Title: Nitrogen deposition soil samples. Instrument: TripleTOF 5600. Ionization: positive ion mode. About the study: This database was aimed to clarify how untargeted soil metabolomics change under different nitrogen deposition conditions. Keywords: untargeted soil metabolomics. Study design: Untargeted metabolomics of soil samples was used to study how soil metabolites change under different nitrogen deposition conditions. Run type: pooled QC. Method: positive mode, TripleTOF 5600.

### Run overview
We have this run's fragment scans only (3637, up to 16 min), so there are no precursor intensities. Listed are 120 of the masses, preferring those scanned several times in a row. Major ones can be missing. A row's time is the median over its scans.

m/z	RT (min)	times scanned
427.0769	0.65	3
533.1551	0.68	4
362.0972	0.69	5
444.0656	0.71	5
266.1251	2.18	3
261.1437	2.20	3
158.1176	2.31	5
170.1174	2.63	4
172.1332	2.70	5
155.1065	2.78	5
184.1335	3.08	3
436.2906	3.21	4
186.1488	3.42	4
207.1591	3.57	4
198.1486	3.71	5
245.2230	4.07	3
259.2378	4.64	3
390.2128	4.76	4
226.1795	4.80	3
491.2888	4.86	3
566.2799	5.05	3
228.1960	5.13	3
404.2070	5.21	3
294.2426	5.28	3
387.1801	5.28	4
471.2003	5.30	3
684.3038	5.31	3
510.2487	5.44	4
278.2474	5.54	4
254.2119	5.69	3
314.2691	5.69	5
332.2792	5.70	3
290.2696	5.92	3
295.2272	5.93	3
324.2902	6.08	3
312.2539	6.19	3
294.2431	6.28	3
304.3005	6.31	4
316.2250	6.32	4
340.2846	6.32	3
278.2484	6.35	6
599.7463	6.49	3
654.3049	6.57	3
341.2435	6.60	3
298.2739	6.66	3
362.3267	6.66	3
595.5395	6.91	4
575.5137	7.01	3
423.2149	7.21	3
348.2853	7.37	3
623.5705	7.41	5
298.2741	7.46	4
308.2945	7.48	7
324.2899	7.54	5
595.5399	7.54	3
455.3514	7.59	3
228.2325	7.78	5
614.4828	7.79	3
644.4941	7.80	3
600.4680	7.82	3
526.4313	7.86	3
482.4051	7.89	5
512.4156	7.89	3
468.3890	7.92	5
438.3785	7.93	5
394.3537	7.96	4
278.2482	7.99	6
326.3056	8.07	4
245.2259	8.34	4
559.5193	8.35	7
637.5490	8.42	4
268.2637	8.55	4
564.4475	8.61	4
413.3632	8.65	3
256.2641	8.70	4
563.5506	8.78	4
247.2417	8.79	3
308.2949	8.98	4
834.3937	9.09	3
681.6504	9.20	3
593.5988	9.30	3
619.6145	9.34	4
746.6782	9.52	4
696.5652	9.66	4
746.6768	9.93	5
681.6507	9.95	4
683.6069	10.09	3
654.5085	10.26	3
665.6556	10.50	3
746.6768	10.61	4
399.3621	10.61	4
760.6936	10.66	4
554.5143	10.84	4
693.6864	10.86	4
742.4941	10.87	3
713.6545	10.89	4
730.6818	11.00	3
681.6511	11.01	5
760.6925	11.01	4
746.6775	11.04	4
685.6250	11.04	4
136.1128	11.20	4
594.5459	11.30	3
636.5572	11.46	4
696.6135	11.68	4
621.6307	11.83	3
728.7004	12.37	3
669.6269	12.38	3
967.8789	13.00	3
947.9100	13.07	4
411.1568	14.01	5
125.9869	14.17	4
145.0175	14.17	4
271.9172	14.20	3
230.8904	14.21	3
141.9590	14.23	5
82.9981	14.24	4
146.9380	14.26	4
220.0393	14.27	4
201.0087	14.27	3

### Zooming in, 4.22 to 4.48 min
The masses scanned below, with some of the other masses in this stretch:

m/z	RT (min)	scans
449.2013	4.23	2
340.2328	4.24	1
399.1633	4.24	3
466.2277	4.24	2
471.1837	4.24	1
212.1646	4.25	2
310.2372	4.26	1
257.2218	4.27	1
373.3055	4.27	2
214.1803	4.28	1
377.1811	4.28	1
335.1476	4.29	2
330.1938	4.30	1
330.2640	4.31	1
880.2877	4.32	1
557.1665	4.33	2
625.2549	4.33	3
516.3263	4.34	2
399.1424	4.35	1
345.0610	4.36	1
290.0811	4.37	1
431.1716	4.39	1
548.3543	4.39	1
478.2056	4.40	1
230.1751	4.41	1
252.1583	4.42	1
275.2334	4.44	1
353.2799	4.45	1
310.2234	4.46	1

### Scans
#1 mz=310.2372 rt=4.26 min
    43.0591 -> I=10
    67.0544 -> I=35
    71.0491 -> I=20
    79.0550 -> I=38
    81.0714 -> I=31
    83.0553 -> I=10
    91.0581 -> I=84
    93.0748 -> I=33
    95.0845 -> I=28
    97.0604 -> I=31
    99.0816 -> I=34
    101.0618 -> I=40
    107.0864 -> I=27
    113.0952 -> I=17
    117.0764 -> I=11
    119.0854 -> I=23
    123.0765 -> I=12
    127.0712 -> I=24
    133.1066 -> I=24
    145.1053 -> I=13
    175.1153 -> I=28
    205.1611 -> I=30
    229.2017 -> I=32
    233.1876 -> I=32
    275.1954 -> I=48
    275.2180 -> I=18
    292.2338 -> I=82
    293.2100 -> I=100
Best ion formula, uncertain: C18H32NO3+. Some main peaks are unassigned, so the spectrum may be mixed.

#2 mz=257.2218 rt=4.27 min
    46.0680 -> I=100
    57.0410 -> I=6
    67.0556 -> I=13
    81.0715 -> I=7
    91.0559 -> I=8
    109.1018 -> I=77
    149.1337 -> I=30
Fragments with one fitting formula: 109.1018 C8H13+.

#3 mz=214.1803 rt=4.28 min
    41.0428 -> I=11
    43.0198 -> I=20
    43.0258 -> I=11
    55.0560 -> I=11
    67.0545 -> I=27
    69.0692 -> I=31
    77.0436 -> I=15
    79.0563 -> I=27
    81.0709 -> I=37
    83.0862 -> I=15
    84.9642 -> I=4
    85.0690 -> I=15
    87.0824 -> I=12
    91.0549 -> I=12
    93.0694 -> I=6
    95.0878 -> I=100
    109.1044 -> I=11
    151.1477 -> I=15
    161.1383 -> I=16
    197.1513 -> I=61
The ion is C12H24NO2+. This scan alone may not settle the call. Some main peaks are unassigned, so the spectrum may be mixed.

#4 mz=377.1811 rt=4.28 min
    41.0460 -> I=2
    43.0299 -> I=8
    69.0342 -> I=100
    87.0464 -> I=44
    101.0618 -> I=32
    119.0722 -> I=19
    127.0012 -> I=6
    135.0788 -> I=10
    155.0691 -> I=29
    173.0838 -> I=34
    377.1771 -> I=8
The ion is C17H29O9+. Another ion of the same compound would help confirm this.

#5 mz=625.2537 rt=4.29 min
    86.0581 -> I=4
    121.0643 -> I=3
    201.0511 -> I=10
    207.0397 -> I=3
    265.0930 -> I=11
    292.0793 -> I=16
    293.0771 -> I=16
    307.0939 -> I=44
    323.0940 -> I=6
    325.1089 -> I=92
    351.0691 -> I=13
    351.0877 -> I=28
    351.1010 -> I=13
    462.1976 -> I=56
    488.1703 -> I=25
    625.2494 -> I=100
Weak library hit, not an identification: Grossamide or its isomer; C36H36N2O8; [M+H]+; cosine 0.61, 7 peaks.

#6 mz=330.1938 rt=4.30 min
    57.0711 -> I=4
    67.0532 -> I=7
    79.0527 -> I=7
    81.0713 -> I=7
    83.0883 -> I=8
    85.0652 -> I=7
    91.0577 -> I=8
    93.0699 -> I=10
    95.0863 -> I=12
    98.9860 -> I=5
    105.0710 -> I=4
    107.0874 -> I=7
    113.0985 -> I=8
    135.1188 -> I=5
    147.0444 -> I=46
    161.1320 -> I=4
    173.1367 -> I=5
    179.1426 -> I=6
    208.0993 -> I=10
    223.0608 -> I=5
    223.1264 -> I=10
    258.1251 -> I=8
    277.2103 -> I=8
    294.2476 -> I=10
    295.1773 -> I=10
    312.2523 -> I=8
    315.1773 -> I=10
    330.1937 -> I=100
Fragments with one fitting formula: 105.0710 C8H9+, 95.0863 C7H11+, 93.0699 C7H9+, 57.0711 C4H9+.

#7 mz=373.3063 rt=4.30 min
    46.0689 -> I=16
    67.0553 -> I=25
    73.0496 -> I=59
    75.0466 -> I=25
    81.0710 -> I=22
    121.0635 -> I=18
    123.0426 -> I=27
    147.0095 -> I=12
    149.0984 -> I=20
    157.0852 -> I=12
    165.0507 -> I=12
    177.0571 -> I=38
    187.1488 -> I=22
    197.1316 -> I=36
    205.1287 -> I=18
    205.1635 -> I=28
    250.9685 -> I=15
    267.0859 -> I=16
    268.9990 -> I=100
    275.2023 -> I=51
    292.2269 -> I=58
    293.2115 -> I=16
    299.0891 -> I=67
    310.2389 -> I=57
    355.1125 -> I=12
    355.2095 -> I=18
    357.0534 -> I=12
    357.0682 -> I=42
Fragments with one fitting formula: 81.0710 C6H9+, 67.0553 C5H7+.

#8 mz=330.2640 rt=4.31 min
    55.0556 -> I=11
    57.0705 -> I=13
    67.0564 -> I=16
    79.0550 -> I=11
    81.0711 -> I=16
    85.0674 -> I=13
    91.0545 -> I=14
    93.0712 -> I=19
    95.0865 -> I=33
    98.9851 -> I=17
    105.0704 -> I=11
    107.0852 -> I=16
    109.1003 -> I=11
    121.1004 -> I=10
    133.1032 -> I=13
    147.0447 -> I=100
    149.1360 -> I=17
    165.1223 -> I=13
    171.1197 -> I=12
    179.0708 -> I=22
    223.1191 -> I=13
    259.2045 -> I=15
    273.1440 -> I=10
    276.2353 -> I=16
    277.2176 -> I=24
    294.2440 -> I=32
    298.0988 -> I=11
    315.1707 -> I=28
The ion is C18H36NO4+.

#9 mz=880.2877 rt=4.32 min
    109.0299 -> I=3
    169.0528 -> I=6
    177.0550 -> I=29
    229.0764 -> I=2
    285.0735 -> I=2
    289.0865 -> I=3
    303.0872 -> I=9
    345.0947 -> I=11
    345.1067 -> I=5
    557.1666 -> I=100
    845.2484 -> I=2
Tentatively COc1cc(C=CC(=O)OCC2OC(COC(C)=O)(OC3OC(COC(C)=O)C(OC(C)=O)C(O)C3OC(C)=O)C(OC(=O)C=Cc3ccc(O)c(OC)c3)C2O)ccc1O or a related isomer (C40H46O21, [M+NH4]+). (p = 0.54). Likely class: Carboxylic acids and derivatives.
Peak formulas, by exact mass: m/z 557.1666 C28H29O12+ | m/z 345.0947 C18H17O7+ | m/z 303.0872 C16H15O6+ | m/z 177.0550 C10H9O3+

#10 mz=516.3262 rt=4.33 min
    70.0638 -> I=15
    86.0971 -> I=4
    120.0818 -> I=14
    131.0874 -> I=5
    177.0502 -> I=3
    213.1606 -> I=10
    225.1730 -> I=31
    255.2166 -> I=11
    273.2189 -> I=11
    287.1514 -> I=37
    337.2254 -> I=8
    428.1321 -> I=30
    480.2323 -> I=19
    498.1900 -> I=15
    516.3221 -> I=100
Fragments with one fitting formula: 120.0818 C8H10N+, 86.0971 C5H12N+. Commonly read as 120.0818 (phenylalanine immonium), though other structures fit.

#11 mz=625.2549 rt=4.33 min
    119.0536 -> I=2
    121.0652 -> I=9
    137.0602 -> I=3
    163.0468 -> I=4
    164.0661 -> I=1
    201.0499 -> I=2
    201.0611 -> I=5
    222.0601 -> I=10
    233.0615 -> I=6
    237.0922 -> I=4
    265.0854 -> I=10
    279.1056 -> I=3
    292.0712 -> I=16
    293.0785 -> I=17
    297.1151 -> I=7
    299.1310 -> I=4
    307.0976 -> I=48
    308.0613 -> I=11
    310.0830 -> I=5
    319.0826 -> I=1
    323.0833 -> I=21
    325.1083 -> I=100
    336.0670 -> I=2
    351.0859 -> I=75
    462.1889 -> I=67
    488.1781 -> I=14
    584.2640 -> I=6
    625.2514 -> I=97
[M+H]+ of C36H36N2O8; probably Grossamide or its isomer, COc1cc(C2Oc3c(OC)cc(C=CC(=O)NCCc4ccc(O)cc4)cc3C2C(=O)NCCc2ccc(O)cc2)ccc1O or a near isomer. (p = 0.84). Likely class: 2-arylbenzofuran flavonoids.
Peak formulas, by exact mass: m/z 625.2514 precursor | m/z 351.0859 C20H15O6+ | m/z 325.1083 C19H17O5+ | m/z 307.0976 C19H15O4+ | m/z 293.0785 C13H13N2O6+ | m/z 265.0854 C17H13O3+ | m/z 233.0615 C16H9O2+ | m/z 222.0601 C7H12NO7+ | m/z 201.0611 C5H13O8+ | m/z 121.0652 C8H9O+
Structure candidates for C36H36N2O8 [M+H]+, most likely first: 35% Grossamide or its isomer, COc1cc(C2Oc3c(OC)cc(C=CC(=O)NCCc4ccc(O)cc4)cc3C2C(=O)NCCc2ccc(O)cc2)ccc1O | 5% COc1cc(C=C(C(=O)NCCc2ccc(O)cc2)C(=Cc2ccc(O)c(OC)c2)C(=O)NCCc2ccc(O)cc2)ccc1O | 3% COc1cc(O)cc(C2Oc3c(OC)cc(C=CC(=O)NCCc4ccc(O)cc4)cc3C2C(=O)NCCc2ccc(O)cc2)c1 | 57% none of these

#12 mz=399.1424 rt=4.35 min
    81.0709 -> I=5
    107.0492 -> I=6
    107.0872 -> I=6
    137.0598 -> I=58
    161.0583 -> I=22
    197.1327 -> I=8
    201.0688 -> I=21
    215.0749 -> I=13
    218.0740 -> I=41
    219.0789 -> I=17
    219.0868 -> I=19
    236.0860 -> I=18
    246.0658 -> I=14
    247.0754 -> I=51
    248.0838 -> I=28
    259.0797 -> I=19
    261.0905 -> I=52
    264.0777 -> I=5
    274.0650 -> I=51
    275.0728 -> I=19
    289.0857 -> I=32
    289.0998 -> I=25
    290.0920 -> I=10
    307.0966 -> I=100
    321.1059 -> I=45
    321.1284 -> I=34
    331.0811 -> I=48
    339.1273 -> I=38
Tentatively COc1cc(C2Oc3c(OC)cc(C=CC=O)cc3C2COC(C)=O)ccc1O or a related isomer (C22H22O7, [M+H]+). (p = 0.52).
Peak formulas, by exact mass: m/z 331.0811 C17H15O7+ (loss of C5H8) | m/z 307.0966 C19H15O4+ (loss of C3H8O3) | m/z 289.0857 C19H13O3+ | m/z 261.0905 C18H13O2+ | m/z 259.0797 C11H15O7+ | m/z 248.0838 C17H12O2+• | m/z 247.0754 C17H11O2+ | m/z 219.0868 C9H15O6+ | m/z 218.0740 C16H10O+• | m/z 201.0688 C16H9+ | m/z 197.1327 C15H17+ | m/z 137.0598 C8H9O2+ | m/z 107.0492 C7H7O+ | m/z 81.0709 C6H9+
Structure candidates for C22H22O7 [M+H]+, most likely first: 38% COc1cc(C2Oc3c(OC)cc(C=CC=O)cc3C2COC(C)=O)ccc1O | 62% none of these

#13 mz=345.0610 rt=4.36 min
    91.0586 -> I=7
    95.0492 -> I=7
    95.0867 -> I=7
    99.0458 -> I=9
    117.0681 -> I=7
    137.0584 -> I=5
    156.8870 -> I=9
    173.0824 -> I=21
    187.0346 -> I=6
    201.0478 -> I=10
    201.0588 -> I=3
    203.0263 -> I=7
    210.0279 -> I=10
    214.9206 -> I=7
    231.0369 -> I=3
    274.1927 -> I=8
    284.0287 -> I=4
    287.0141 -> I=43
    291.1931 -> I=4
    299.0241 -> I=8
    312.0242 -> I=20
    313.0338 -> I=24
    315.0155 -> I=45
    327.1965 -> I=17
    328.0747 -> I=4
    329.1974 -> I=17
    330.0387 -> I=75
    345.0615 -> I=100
Ion C17H13O8+, likely [M+H]+ of C17H12O8; structure open.

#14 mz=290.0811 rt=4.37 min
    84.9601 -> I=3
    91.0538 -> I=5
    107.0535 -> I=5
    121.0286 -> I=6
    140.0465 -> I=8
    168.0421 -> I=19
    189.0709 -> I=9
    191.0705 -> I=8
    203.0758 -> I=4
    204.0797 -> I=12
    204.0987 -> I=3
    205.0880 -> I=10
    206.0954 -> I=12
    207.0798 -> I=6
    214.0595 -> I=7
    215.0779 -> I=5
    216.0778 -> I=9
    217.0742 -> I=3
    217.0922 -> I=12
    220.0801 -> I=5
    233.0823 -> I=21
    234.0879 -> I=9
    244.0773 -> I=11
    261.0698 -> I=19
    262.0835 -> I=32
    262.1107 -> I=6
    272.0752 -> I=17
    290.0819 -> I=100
Best ion formula, uncertain: C18H12NO3+. This scan alone may not settle the call.

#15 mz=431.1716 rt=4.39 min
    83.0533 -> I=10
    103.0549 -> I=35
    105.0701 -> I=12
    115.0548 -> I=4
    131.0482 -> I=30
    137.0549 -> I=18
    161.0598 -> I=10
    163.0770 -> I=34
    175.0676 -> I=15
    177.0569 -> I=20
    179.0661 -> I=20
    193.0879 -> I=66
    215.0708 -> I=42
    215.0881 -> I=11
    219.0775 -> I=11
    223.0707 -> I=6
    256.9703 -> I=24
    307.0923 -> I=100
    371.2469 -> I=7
Fragments with one fitting formula: 105.0701 C8H9+, 103.0549 C8H7+.

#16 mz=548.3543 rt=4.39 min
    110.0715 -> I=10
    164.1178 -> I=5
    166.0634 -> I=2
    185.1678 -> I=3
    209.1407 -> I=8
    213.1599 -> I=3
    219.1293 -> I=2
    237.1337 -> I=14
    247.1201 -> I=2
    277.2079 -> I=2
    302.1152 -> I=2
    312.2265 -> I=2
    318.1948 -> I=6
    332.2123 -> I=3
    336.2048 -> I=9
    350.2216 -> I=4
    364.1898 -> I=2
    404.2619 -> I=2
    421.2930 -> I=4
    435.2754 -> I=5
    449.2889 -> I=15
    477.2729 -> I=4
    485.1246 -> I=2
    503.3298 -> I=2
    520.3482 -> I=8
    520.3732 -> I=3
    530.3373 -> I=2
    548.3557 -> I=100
Ion C27H46N7O5+, likely [M+H]+ of C27H45N7O5; structure open. This scan alone may not settle the call. (p = 0.73).
Peak formulas, by exact mass: m/z 548.3557 precursor | m/z 477.2729 C22H35N7O5+• | m/z 449.2889 C22H37N6O4+ (loss of C5H9NO) | m/z 404.2619 C16H34N7O5+ | m/z 364.1898 C18H26N3O5+ | m/z 350.2216 C17H28N5O3+ | m/z 336.2048 C16H26N5O3+ | m/z 247.1201 C12H15N4O2+ | m/z 213.1599 C11H21N2O2+ | m/z 209.1407 C10H17N4O+ | m/z 166.0634 C9H10O3+• | m/z 164.1178 C9H14N3+ | m/z 110.0715 C5H8N3+

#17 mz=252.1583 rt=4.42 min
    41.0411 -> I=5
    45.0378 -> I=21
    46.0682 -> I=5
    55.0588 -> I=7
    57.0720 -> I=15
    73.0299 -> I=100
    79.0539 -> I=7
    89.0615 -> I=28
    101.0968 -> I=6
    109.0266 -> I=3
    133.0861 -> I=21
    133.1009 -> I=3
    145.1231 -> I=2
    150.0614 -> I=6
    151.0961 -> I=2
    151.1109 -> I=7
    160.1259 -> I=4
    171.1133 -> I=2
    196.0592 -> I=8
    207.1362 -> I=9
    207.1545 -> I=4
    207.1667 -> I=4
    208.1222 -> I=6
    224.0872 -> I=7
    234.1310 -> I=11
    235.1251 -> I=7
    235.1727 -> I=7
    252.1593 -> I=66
The ion is C12H23NNaO3+. Another ion of the same compound would help confirm this. Some main peaks are unassigned, so the spectrum may be mixed.

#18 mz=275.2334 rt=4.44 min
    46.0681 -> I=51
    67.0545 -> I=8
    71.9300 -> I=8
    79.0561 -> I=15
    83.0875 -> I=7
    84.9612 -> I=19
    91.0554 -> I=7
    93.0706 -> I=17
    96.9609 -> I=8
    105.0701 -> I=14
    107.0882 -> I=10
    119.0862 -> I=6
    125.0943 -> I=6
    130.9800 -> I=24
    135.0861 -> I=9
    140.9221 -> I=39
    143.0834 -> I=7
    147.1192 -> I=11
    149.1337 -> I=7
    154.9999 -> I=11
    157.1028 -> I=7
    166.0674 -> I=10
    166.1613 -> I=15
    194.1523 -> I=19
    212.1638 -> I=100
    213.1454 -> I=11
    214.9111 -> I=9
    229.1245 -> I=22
Fragments with one fitting formula: 67.0545 C5H7+.

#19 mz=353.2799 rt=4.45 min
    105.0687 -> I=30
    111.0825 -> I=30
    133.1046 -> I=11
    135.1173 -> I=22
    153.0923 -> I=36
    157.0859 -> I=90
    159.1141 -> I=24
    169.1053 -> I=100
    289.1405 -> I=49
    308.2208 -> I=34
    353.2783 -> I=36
Best ion formula, uncertain: C20H37N2O3+.

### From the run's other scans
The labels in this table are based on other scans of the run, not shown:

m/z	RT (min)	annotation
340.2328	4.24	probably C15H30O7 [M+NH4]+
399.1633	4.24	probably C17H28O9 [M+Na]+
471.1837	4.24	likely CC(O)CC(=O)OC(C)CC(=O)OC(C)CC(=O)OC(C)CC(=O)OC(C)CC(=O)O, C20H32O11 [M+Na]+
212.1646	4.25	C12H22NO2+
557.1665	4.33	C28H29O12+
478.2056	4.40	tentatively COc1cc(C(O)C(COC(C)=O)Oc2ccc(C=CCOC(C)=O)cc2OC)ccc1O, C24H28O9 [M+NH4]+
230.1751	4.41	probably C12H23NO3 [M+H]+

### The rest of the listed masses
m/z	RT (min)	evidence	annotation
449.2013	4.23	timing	probably [M+H]+ of the molecule that gives 471.1837 (C20H32O11)
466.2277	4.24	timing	probably [M+NH4]+ of the molecule that gives 471.1837 (C20H32O11)
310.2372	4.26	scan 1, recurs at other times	tentatively C18H32NO3+ (the spectrum may be mixed) (perhaps background, or a peak's tail)
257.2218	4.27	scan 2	unknown
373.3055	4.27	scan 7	unknown
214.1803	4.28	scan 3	probably C12H24NO2+ (the spectrum may be mixed)
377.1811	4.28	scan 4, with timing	probably [M+H]+ of the molecule that gives 399.1633 (C17H28O9)
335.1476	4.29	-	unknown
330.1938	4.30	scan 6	unknown
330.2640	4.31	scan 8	probably C18H36NO4+
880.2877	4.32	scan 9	tentatively COc1cc(C=CC(=O)OCC2OC(COC(C)=O)(OC3OC(COC(C)=O)C(OC(C)=O)C(O)C3OC(C)=O)C(OC(=O)C=Cc3ccc(O)c(OC)c3)C2O)ccc1O or an isomer, C40H46O21 [M+NH4]+
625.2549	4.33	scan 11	likely Grossamide or its isomer, C36H36N2O8 [M+H]+
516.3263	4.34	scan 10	unknown
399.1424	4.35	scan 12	tentatively COc1cc(C2Oc3c(OC)cc(C=CC=O)cc3C2COC(C)=O)ccc1O or an isomer, C22H22O7 [M+H]+
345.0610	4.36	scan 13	probably C17H12O8 [M+H]+
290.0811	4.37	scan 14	tentatively C18H12NO3+
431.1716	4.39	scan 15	unknown
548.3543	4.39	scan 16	probably C27H45N7O5 [M+H]+
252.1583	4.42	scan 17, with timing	probably [M+Na]+ of the molecule that gives 230.1751 (C12H23NO3)
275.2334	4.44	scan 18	unknown
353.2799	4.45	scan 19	tentatively C20H37N2O3+
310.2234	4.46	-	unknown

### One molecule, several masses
- At 4.24 min, 2 masses probably come from one molecule, C17H28O9: 399.1633 [M+Na]+ and 377.1811 [M+H]+.
- At 4.24 min, 3 masses probably come from one molecule, likely CC(O)CC(=O)OC(C)CC(=O)OC(C)CC(=O)OC(C)CC(=O)OC(C)CC(=O)O (C20H32O11): 471.1837 [M+Na]+, 449.2013 [M+H]+ and 466.2277 [M+NH4]+.
- At 4.41 min, 2 masses probably come from one molecule, C12H23NO3: 230.1751 [M+H]+ and 252.1583 [M+Na]+.